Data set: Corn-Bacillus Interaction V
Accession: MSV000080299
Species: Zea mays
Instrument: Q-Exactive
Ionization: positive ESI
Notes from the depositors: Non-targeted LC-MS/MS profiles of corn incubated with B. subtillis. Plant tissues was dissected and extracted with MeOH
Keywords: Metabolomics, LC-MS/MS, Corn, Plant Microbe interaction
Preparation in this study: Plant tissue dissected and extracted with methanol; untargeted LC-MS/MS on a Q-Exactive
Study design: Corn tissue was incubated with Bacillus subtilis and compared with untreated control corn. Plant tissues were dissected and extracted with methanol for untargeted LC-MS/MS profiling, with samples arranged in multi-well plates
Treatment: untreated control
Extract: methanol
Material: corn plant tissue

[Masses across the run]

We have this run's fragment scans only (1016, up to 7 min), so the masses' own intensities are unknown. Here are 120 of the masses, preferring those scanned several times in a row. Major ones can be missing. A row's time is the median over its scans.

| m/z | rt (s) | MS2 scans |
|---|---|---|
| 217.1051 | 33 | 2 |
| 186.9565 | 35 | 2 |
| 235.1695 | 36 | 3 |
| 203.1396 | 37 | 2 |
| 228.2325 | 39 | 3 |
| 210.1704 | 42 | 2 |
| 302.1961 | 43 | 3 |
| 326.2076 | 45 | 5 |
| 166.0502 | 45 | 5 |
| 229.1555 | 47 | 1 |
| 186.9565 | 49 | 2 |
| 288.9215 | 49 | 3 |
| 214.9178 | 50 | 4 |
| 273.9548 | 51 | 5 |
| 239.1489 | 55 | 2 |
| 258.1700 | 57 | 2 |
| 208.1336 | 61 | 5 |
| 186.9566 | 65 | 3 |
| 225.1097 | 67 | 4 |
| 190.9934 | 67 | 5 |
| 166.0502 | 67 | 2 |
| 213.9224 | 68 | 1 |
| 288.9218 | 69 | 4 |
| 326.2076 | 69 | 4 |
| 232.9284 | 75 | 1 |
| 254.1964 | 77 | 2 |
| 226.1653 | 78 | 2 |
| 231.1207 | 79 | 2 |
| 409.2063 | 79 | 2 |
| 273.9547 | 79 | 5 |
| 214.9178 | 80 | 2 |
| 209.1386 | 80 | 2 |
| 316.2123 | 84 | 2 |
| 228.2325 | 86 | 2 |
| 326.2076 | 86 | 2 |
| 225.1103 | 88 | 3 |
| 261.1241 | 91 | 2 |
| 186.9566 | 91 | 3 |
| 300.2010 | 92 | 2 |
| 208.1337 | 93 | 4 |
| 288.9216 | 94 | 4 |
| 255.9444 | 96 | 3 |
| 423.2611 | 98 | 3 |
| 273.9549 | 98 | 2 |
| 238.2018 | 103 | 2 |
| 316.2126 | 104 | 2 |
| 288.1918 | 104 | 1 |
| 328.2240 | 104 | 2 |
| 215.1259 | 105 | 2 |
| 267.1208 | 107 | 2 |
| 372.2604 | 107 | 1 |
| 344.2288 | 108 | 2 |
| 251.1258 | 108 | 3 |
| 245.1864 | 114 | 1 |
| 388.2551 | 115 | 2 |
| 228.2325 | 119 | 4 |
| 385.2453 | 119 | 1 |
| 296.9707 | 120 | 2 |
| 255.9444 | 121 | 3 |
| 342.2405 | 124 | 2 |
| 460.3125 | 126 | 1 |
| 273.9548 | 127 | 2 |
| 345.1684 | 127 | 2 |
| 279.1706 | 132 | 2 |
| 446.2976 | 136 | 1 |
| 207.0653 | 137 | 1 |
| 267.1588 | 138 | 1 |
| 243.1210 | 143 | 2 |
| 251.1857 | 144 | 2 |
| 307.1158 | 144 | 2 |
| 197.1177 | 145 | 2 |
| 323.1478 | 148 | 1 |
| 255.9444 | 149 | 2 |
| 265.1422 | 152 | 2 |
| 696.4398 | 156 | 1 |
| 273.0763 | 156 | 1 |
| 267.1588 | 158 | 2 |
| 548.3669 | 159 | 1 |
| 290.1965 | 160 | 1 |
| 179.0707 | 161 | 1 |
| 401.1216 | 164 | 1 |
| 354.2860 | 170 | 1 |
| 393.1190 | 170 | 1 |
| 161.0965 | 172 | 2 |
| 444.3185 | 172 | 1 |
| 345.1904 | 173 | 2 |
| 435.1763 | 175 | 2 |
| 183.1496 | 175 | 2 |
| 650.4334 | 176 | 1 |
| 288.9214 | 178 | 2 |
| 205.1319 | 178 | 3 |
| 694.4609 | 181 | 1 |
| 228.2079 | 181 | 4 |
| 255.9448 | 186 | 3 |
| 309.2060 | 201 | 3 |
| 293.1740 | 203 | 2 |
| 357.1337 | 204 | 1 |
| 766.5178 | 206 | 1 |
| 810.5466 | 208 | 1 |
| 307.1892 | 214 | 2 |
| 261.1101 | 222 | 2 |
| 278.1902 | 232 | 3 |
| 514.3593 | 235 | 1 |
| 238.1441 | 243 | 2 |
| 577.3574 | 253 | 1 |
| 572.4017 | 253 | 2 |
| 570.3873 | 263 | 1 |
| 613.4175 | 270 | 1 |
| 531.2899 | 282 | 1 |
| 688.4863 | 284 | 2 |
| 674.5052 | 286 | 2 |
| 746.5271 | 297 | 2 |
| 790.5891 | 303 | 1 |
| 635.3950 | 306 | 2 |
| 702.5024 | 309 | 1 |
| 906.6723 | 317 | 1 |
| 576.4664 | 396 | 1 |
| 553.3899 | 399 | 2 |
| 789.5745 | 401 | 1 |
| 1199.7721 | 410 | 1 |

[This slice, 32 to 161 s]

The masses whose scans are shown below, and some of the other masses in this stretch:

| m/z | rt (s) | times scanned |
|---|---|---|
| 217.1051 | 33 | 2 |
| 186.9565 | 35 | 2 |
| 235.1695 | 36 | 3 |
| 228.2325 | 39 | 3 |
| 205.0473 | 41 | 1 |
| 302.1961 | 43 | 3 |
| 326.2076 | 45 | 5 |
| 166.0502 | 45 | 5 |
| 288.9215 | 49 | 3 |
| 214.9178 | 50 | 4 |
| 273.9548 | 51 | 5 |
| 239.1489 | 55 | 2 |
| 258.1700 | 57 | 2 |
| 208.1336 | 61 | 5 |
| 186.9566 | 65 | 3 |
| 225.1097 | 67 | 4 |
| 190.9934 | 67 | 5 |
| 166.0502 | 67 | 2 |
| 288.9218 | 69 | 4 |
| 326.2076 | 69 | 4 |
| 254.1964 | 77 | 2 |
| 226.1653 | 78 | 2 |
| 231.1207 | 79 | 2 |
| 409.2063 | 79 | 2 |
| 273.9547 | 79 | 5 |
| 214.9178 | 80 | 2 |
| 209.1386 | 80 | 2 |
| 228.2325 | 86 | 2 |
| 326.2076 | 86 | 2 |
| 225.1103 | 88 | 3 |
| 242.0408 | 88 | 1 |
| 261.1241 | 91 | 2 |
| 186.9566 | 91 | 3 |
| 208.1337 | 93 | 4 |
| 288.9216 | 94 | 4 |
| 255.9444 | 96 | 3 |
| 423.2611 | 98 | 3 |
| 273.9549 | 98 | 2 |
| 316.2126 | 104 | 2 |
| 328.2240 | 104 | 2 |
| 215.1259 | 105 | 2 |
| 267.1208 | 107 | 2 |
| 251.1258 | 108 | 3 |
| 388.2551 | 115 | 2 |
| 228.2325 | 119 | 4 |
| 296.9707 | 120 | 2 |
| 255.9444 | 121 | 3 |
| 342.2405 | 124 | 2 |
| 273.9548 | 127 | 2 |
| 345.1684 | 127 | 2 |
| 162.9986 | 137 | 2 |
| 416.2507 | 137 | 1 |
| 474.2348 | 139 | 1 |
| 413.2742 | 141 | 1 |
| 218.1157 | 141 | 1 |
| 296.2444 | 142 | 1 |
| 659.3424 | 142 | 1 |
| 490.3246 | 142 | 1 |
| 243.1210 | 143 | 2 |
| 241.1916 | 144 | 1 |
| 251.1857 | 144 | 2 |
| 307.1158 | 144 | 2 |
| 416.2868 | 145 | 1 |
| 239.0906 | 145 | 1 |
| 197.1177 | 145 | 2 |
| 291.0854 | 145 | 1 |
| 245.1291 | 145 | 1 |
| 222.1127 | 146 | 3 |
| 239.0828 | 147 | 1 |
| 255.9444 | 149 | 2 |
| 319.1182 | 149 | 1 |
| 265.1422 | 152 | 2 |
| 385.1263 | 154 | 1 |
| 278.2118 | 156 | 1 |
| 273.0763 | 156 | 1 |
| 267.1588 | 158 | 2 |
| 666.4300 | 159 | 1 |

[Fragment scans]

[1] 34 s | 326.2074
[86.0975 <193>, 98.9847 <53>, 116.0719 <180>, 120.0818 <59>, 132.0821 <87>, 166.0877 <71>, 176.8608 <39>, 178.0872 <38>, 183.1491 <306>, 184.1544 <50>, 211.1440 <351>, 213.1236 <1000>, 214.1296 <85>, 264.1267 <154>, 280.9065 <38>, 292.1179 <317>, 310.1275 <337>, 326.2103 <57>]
Likely formula C16H27N3O4 ([M+H]+, ion C16H28N3O4+). Confidence 0.93. Likely class: Polypeptides. This scan alone may not settle the call.
Possible structures for C16H27N3O4 [M+H]+ (probability): 21% Ile-Pro-Pro, CCC(C)C(N)C(=O)N1CCCC1C(=O)N1CCCC1C(=O)O; 19% Leu-Pro-Pro, CC(C)CC(N)C(=O)N1CCCC1C(=O)N1CCCC1C(=O)O; 60% not listed
Peaks: 86.0975 C5H12N+; 120.0818 C8H10N+; 183.1491 C10H19N2O+; 211.1440 C11H19N2O2+; 213.1236 C10H17N2O3+; 326.2103 C16H28N3O4+ precursor

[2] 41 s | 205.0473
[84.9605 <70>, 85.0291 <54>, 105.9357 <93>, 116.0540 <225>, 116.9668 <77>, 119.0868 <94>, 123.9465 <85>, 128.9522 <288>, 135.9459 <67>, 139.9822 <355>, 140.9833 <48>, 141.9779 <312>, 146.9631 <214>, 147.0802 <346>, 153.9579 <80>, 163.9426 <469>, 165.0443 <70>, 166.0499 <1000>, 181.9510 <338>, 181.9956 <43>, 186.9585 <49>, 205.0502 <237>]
Likely calcium adduct ion: CaC3H14N2O4Na+. Confidence 0.56.

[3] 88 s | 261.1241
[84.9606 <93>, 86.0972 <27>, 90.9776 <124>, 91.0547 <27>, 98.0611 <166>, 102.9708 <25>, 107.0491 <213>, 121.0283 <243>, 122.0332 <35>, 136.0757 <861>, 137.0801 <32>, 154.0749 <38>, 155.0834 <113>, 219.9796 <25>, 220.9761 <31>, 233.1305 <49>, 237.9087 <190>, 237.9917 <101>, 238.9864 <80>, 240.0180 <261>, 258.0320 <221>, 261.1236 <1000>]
[M+H]+ of C14H16N2O3; a weak lead is cyclo(tyrosyl-prolyl), O=C1NC(Cc2ccc(O)cc2)C(=O)N2CCCC12 or something close to it. Confidence 0.52. Likely class: Carboxylic acids and derivatives.
Peaks: 98.0611 C5H8NO+; 107.0491 C7H7O+; 121.0283 C7H5O2+; 136.0757 C8H10NO+; 261.1236 C14H17N2O3+ precursor

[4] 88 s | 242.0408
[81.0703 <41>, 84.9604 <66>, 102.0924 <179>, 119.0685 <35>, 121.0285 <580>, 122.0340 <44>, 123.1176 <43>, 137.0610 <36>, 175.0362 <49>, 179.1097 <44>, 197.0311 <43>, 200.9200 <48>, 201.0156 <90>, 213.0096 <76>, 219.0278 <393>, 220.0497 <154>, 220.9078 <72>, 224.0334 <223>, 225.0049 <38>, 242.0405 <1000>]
Formula: undetermined. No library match.

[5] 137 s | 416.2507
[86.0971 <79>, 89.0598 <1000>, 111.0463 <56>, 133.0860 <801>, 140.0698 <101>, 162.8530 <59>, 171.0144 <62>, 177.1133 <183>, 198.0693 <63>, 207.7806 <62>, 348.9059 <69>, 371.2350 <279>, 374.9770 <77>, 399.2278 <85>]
Likely formula C17H34O10 ([M+NH4]+, ion C17H38NO10+). Confidence 0.90.
Possible structures for C17H34O10 [M+NH4]+ (probability): 20% O=COCCOCCOCCOCCOCCOCCOCCOCCO (in silico); 80% not listed
Peaks: 89.0598 C4H9O2+; 133.0860 C6H13O3+; 177.1133 C8H17O4+

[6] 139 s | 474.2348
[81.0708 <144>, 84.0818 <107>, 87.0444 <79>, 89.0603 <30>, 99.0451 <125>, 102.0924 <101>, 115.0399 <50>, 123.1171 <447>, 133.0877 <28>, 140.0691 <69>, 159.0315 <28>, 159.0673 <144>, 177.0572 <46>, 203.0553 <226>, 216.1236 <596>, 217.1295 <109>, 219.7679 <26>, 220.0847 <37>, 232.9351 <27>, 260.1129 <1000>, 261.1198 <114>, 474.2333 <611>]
Ion formula probably C22H36NO10+. Confidence 0.70.
Peaks: 81.0708 C6H9+; 84.0818 C5H10N+; 87.0444 C4H7O2+; 99.0451 C5H7O2+; 102.0924 C5H12NO+; 115.0399 C5H7O3+; 123.1171 C9H15+; 159.0673 C10H9NO+•; 203.0553 C8H11O6+; 216.1236 C10H18NO4+; 260.1129 C11H18NO6+; 474.2333 C22H36NO10+ precursor

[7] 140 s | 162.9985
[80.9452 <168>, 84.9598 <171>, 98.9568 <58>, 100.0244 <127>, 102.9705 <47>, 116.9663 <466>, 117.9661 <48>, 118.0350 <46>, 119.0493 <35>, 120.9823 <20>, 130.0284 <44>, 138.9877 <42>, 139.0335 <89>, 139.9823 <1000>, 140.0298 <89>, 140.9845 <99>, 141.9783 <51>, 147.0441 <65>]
Likely inorganic or metal-containing ion. Confidence 0.80.

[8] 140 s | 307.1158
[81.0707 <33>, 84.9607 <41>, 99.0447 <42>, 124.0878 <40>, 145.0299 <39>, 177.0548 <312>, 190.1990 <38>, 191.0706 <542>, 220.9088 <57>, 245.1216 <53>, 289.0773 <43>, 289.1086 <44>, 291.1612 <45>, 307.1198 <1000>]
Fragments with one fitting formula: 99.0447 C5H7O2+, 81.0707 C6H9+. Formula: undetermined. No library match.

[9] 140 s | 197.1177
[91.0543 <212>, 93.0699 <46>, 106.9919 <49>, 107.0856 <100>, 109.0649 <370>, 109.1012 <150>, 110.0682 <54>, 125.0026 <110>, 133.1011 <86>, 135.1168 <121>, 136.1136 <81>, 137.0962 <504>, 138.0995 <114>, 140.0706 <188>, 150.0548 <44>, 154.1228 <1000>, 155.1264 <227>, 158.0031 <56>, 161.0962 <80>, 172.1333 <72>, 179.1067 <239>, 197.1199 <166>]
Likely formula C11H16O3 ([M+H]+, ion C11H17O3+).

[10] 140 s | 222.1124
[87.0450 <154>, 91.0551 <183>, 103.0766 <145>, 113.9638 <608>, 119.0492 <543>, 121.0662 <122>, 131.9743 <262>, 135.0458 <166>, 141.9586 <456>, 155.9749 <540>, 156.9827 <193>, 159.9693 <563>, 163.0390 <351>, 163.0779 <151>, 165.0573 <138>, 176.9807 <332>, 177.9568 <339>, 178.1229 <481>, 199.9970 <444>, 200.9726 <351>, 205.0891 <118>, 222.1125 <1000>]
Ion formula probably C12H16NO3+. Some main peaks are unassigned, so the spectrum may be mixed.

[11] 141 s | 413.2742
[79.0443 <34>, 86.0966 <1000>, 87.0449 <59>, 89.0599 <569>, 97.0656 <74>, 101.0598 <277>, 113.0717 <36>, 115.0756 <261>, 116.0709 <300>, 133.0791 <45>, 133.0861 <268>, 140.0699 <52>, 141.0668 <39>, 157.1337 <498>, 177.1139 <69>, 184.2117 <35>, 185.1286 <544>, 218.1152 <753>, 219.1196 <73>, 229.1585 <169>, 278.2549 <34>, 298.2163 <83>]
Fragments with one fitting formula: 116.0709 C5H10NO2+, 97.0656 C6H9O+, 89.0599 C4H9O2+, 87.0449 C4H7O2+, 86.0966 C5H12N+. Often a marker: 89.0599 (polyethylene glycol unit), 86.0966 (leucine or isoleucine immonium); isomers are possible. Formula: undetermined. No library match.

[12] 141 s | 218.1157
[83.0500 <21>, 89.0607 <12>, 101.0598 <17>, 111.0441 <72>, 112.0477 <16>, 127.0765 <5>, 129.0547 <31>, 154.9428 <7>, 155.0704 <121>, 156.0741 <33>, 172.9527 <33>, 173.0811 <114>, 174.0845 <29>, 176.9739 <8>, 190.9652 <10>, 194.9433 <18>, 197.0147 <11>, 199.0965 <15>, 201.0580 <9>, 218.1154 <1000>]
Likely formula C11H17NO2 ([M+Na]+, ion C11H17NNaO2+). Confidence 0.78.
Peaks: 83.0500 C5H7O+; 101.0598 C5H9O2+; 111.0441 C6H7O2+; 127.0765 C7H11O2+ (C4H6NNa lost); 129.0547 C7H8NNa+•; 173.0811 C9H12NNaO+•; 218.1154 C11H17NNaO2+ precursor

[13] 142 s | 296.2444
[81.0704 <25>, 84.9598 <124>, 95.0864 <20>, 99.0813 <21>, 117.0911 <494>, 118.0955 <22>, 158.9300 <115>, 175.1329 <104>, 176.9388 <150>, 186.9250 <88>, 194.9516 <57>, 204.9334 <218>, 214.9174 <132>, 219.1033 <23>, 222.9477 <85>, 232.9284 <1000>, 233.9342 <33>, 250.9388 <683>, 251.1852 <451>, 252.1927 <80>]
Likely inorganic or metal-containing ion. This scan alone may not settle the call. Confidence 0.61.

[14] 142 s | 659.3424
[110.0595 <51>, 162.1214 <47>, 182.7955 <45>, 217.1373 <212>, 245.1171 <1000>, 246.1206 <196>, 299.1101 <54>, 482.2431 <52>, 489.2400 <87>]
Likely CC(NC(=O)C(N)C(C)C)C(=O)N1CCCC1C(=O)NC(Cc1ccccc1)C(=O)N1CCCC1C(=O)NC(CCC(=O)O)C(=O)O or a close isomer (C32H46N6O9, [M+H]+). Confidence 0.77. Likely class: Carboxylic acids and derivatives.
Peaks: 110.0595 C6H8NO+; 245.1171 C15H17O3+; 489.2400 C29H33N2O5+

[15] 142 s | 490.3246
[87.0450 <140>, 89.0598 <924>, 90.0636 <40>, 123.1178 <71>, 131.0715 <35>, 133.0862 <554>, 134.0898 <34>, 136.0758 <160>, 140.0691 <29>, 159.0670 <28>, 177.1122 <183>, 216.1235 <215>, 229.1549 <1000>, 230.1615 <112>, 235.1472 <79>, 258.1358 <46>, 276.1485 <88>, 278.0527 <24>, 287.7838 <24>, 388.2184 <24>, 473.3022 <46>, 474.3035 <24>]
Ion formula probably C21H48NO11+. This scan alone may not settle the call. Confidence 0.80.
Peaks: 87.0450 C4H7O2+; 89.0598 C4H9O2+; 123.1178 C9H15+; 133.0862 C6H13O3+; 177.1122 C8H17O4+; 216.1235 C10H18NO4+; 235.1472 C18H19+

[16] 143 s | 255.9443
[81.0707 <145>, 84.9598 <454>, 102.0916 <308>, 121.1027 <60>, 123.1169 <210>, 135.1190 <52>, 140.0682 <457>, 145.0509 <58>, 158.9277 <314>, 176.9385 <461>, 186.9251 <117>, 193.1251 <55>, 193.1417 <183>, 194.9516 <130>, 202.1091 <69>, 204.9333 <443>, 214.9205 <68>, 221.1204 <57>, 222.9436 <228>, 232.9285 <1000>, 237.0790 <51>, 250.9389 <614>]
Likely inorganic or metal-containing ion. Confidence 0.80.

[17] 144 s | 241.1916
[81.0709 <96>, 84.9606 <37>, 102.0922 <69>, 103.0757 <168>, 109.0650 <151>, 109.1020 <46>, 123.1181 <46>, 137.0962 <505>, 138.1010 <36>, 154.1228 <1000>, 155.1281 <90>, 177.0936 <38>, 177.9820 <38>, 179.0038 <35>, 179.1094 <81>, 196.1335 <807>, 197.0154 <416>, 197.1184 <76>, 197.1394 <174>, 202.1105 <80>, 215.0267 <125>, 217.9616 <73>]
Likely formula C13H21NO2 ([M+NH4]+, ion C13H25N2O2+). Confidence 0.79.
Peaks: 81.0709 C6H9+; 102.0922 C5H12NO+; 103.0757 C5H11O2+; 109.0650 C7H9O+; 109.1020 C8H13+; 137.0962 C9H13O+; 154.1228 C9H16NO+ (C4H9NO lost); 196.1335 C11H18NO2+ (C2H7N lost)

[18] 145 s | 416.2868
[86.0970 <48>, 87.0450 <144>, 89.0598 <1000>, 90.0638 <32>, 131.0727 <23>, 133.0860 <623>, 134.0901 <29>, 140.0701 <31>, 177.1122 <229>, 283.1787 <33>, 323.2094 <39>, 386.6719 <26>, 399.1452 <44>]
Likely formula C18H38O9 ([M+NH4]+, ion C18H42NO9+). Confidence 0.81. Likely class: Organooxygen compounds.
Possible structures for C18H38O9 [M+NH4]+ (probability): 41% 3,6,9,12,15,18,21,24-octaoxahexacosan-1-ol, CCOCCOCCOCCOCCOCCOCCOCCOCCO; 59% not listed
Peaks: 87.0450 C4H7O2+; 89.0598 C4H9O2+; 133.0860 C6H13O3+; 177.1122 C8H17O4+

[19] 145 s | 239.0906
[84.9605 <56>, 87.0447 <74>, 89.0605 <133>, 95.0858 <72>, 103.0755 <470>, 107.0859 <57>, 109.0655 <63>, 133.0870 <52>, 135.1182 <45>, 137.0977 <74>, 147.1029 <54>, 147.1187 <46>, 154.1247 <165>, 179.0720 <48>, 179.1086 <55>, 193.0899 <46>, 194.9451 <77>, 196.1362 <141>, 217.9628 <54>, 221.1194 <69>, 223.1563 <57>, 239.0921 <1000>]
Fragments with one fitting formula: 109.0655 C7H9O+, 107.0859 C8H11+, 95.0858 C7H11+, 89.0605 C4H9O2+, 87.0447 C4H7O2+. Often a marker: 89.0605 (polyethylene glycol unit); isomers are possible. Formula: undetermined. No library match.

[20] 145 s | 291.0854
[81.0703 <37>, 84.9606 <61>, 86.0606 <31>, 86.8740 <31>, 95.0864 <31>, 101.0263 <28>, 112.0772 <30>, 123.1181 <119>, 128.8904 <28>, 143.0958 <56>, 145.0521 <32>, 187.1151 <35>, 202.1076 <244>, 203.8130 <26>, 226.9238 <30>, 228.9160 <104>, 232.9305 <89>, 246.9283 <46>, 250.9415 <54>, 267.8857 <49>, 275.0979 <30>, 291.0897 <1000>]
Fragments with one fitting formula: 123.1181 C9H15+, 95.0864 C7H11+, 86.0606 C4H8NO+, 81.0703 C6H9+. Formula: undetermined. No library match.

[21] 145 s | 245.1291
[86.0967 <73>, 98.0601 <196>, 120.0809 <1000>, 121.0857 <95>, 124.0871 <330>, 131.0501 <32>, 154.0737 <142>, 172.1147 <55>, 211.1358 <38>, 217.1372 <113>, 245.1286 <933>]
[M+H]+ of C14H16N2O2; a weak lead is cyclo(L-Phe-D-Pro), O=C1NC(Cc2ccccc2)C(=O)N2CCCC12 or something close to it. Confidence 0.68. Likely class: Carboxylic acids and derivatives.
Peaks: 86.0967 C5H12N+; 98.0601 C5H8NO+; 120.0809 C8H10N+; 154.0737 C7H10N2O2+•; 245.1286 C14H17N2O2+ precursor

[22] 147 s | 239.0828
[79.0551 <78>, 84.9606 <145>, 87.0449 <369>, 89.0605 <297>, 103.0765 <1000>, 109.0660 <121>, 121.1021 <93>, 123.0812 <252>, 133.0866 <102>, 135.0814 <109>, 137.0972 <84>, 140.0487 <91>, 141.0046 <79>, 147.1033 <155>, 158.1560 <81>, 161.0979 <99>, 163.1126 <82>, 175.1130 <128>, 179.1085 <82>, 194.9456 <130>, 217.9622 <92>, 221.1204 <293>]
Fragments with one fitting formula: 163.1126 C11H15O+, 137.0972 C9H13O+, 135.0814 C9H11O+, 123.0812 C8H11O+, 121.1021 C9H13+, 109.0660 C7H9O+, 87.0449 C4H7O2+, 79.0551 C6H7+. Formula: undetermined. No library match.

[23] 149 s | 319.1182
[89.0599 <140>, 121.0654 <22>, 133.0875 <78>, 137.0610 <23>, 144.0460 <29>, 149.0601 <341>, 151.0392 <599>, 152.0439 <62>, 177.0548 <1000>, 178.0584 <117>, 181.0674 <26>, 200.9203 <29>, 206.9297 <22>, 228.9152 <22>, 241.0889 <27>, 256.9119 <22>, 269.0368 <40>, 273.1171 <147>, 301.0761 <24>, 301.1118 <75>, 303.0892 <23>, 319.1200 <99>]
Ion formula probably C17H19O6+. This spectrum alone may not be enough to confirm it. Confidence 0.54.
Peaks: 89.0599 C4H9O2+; 149.0601 C9H9O2+; 151.0392 C8H7O3+; 177.0548 C10H9O3+; 319.1200 C17H19O6+ precursor

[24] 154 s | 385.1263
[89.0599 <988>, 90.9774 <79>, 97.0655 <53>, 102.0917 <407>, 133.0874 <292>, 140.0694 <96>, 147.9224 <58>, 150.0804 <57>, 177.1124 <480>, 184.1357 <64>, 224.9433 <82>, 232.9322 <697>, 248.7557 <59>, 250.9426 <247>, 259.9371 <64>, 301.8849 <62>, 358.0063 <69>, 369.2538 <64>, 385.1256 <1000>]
Ion formula probably C19H22NaO7+.

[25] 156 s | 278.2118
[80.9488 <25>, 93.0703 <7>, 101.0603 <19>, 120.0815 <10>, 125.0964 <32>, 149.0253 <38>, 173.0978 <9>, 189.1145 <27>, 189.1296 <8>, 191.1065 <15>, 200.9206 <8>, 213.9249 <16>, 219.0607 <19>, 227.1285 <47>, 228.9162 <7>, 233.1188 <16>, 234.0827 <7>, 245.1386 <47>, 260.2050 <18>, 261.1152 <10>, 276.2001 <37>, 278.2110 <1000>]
Fragments with one fitting formula: 120.0815 C8H10N+, 101.0603 C5H9O2+, 93.0703 C7H9+. Often a marker: 120.0815 (phenylalanine immonium); isomers are possible. Formula: undetermined. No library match.

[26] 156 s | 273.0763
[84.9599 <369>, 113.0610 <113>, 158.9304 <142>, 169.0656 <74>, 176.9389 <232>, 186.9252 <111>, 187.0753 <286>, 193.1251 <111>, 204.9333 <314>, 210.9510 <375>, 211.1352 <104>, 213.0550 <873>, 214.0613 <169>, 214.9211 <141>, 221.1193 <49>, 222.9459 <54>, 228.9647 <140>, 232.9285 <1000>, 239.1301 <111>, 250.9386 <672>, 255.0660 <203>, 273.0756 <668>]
Losses from the precursor: H2O to 255.0660, C2H4O2 to 213.0550, C3H2O3 to 187.0753. Formula: undetermined. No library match.

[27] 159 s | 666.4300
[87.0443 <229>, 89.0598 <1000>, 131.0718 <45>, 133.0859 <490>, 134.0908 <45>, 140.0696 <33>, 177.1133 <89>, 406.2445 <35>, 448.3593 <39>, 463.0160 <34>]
Likely formula C29H60O15 ([M+NH4]+, ion C29H64NO15+). Confidence 0.82. Likely class: Organooxygen compounds.
Possible structures for C29H60O15 [M+NH4]+ (probability): 16% COCCOCCOCCOCCOCCOCCOCCOCCOCCOCCOCCOCCOCCOCCO; 6% OCCOCCOCCOCCOCCOCCOCCCOCCOCCOCCOCCOCCOCCOCCO (in silico); 78% not listed
Peaks: 87.0443 C4H7O2+; 89.0598 C4H9O2+; 133.0859 C6H13O3+; 177.1133 C8H17O4+

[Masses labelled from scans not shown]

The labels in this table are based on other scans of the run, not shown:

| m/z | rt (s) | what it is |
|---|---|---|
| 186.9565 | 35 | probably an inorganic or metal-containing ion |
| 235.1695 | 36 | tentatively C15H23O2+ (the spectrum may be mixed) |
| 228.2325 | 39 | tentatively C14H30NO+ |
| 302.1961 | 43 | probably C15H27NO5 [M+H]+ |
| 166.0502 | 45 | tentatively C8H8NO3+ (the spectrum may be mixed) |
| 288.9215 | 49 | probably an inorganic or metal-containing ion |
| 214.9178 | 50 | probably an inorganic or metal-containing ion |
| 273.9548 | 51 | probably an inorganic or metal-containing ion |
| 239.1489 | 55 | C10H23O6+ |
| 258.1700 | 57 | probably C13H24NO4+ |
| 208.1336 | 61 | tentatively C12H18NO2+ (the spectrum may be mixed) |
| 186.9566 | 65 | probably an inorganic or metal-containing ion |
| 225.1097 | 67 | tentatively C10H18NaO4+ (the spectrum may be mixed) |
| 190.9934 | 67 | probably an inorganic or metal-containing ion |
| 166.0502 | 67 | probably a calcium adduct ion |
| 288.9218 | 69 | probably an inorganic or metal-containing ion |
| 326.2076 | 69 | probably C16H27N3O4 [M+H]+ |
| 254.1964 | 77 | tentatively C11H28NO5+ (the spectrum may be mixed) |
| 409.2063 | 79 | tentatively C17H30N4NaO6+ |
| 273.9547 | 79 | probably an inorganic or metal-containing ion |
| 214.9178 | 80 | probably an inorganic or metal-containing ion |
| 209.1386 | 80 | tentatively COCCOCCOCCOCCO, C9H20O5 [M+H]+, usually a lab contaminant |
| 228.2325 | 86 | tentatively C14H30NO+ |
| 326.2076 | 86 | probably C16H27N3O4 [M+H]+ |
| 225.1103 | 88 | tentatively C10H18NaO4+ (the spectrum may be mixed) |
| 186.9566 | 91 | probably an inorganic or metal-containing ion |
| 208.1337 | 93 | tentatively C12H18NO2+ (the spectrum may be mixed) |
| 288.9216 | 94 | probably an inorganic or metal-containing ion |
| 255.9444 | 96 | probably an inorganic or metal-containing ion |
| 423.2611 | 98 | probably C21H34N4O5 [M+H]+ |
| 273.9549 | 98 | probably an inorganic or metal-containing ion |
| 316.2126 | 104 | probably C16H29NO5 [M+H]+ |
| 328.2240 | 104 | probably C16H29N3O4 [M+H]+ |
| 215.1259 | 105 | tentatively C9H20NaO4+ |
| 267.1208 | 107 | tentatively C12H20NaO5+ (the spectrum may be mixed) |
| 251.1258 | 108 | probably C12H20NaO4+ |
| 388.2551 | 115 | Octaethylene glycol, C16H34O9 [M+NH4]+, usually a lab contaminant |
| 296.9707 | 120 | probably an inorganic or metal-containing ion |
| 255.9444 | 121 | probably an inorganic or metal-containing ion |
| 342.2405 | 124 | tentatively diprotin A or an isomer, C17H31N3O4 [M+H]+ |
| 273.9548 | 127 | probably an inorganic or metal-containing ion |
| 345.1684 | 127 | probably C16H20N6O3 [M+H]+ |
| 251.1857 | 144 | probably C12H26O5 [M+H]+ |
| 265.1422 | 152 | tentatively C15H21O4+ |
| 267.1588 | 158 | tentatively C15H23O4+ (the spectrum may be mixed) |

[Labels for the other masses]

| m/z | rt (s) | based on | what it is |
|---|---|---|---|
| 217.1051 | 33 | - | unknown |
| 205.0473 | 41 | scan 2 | probably a calcium adduct ion |
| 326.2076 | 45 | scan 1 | probably C16H27N3O4 [M+H]+ |
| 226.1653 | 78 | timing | probably [M+NH4]+ of the molecule that gives 209.1386 (tentatively COCCOCCOCCOCCO), usually a lab contaminant |
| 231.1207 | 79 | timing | probably [M+Na]+ of the molecule that gives 209.1386 (tentatively COCCOCCOCCOCCO), usually a lab contaminant |
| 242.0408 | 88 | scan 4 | unknown |
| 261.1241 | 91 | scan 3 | tentatively cyclo(tyrosyl-prolyl) or an isomer, C14H16N2O3 [M+H]+ |
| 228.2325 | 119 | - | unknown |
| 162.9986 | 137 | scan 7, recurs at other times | probably an inorganic or metal-containing ion (perhaps background, or a peak's tail) |
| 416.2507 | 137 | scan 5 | probably C17H34O10 [M+NH4]+ |
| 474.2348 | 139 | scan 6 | tentatively C22H36NO10+ |
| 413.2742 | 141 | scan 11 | unknown |
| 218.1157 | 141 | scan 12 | probably C11H17NO2 [M+Na]+ |
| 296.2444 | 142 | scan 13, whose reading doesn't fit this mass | unknown |
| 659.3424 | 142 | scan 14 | likely CC(NC(=O)C(N)C(C)C)C(=O)N1CCCC1C(=O)NC(Cc1ccccc1)C(=O)N1CCCC1C(=O)NC(CCC(=O)O)C(=O)O or an isomer, C32H46N6O9 [M+H]+ |
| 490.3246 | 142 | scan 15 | tentatively C21H48NO11+, in a PEG-type series, so probably a contaminant |
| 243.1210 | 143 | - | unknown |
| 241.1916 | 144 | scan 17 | probably C13H21NO2 [M+NH4]+ |
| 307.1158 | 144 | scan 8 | unknown |
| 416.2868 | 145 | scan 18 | probably C18H38O9 [M+NH4]+, in a PEG-type series, so probably a contaminant |
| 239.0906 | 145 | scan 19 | unknown |
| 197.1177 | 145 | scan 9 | probably C11H16O3 [M+H]+ |
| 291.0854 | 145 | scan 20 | unknown |
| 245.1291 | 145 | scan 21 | tentatively cyclo(L-Phe-D-Pro) or an isomer, C14H16N2O2 [M+H]+ |
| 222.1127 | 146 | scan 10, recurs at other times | tentatively C12H16NO3+ (the spectrum may be mixed) (perhaps background, or a peak's tail) |
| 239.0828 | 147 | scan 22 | unknown |
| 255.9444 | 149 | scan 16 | probably an inorganic or metal-containing ion |
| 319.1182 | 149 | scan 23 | tentatively C17H19O6+ |
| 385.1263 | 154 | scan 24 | tentatively C19H22NaO7+ |
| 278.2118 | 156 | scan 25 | unknown |
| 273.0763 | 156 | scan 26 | unknown |
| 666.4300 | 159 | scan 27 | probably C29H60O15 [M+NH4]+ |

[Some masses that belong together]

- At 80 s, 3 masses probably come from one molecule, tentatively COCCOCCOCCOCCO (C9H20O5), usually a lab contaminant: 209.1386 [M+H]+, 231.1207 [M+Na]+ and 226.1653 [M+NH4]+.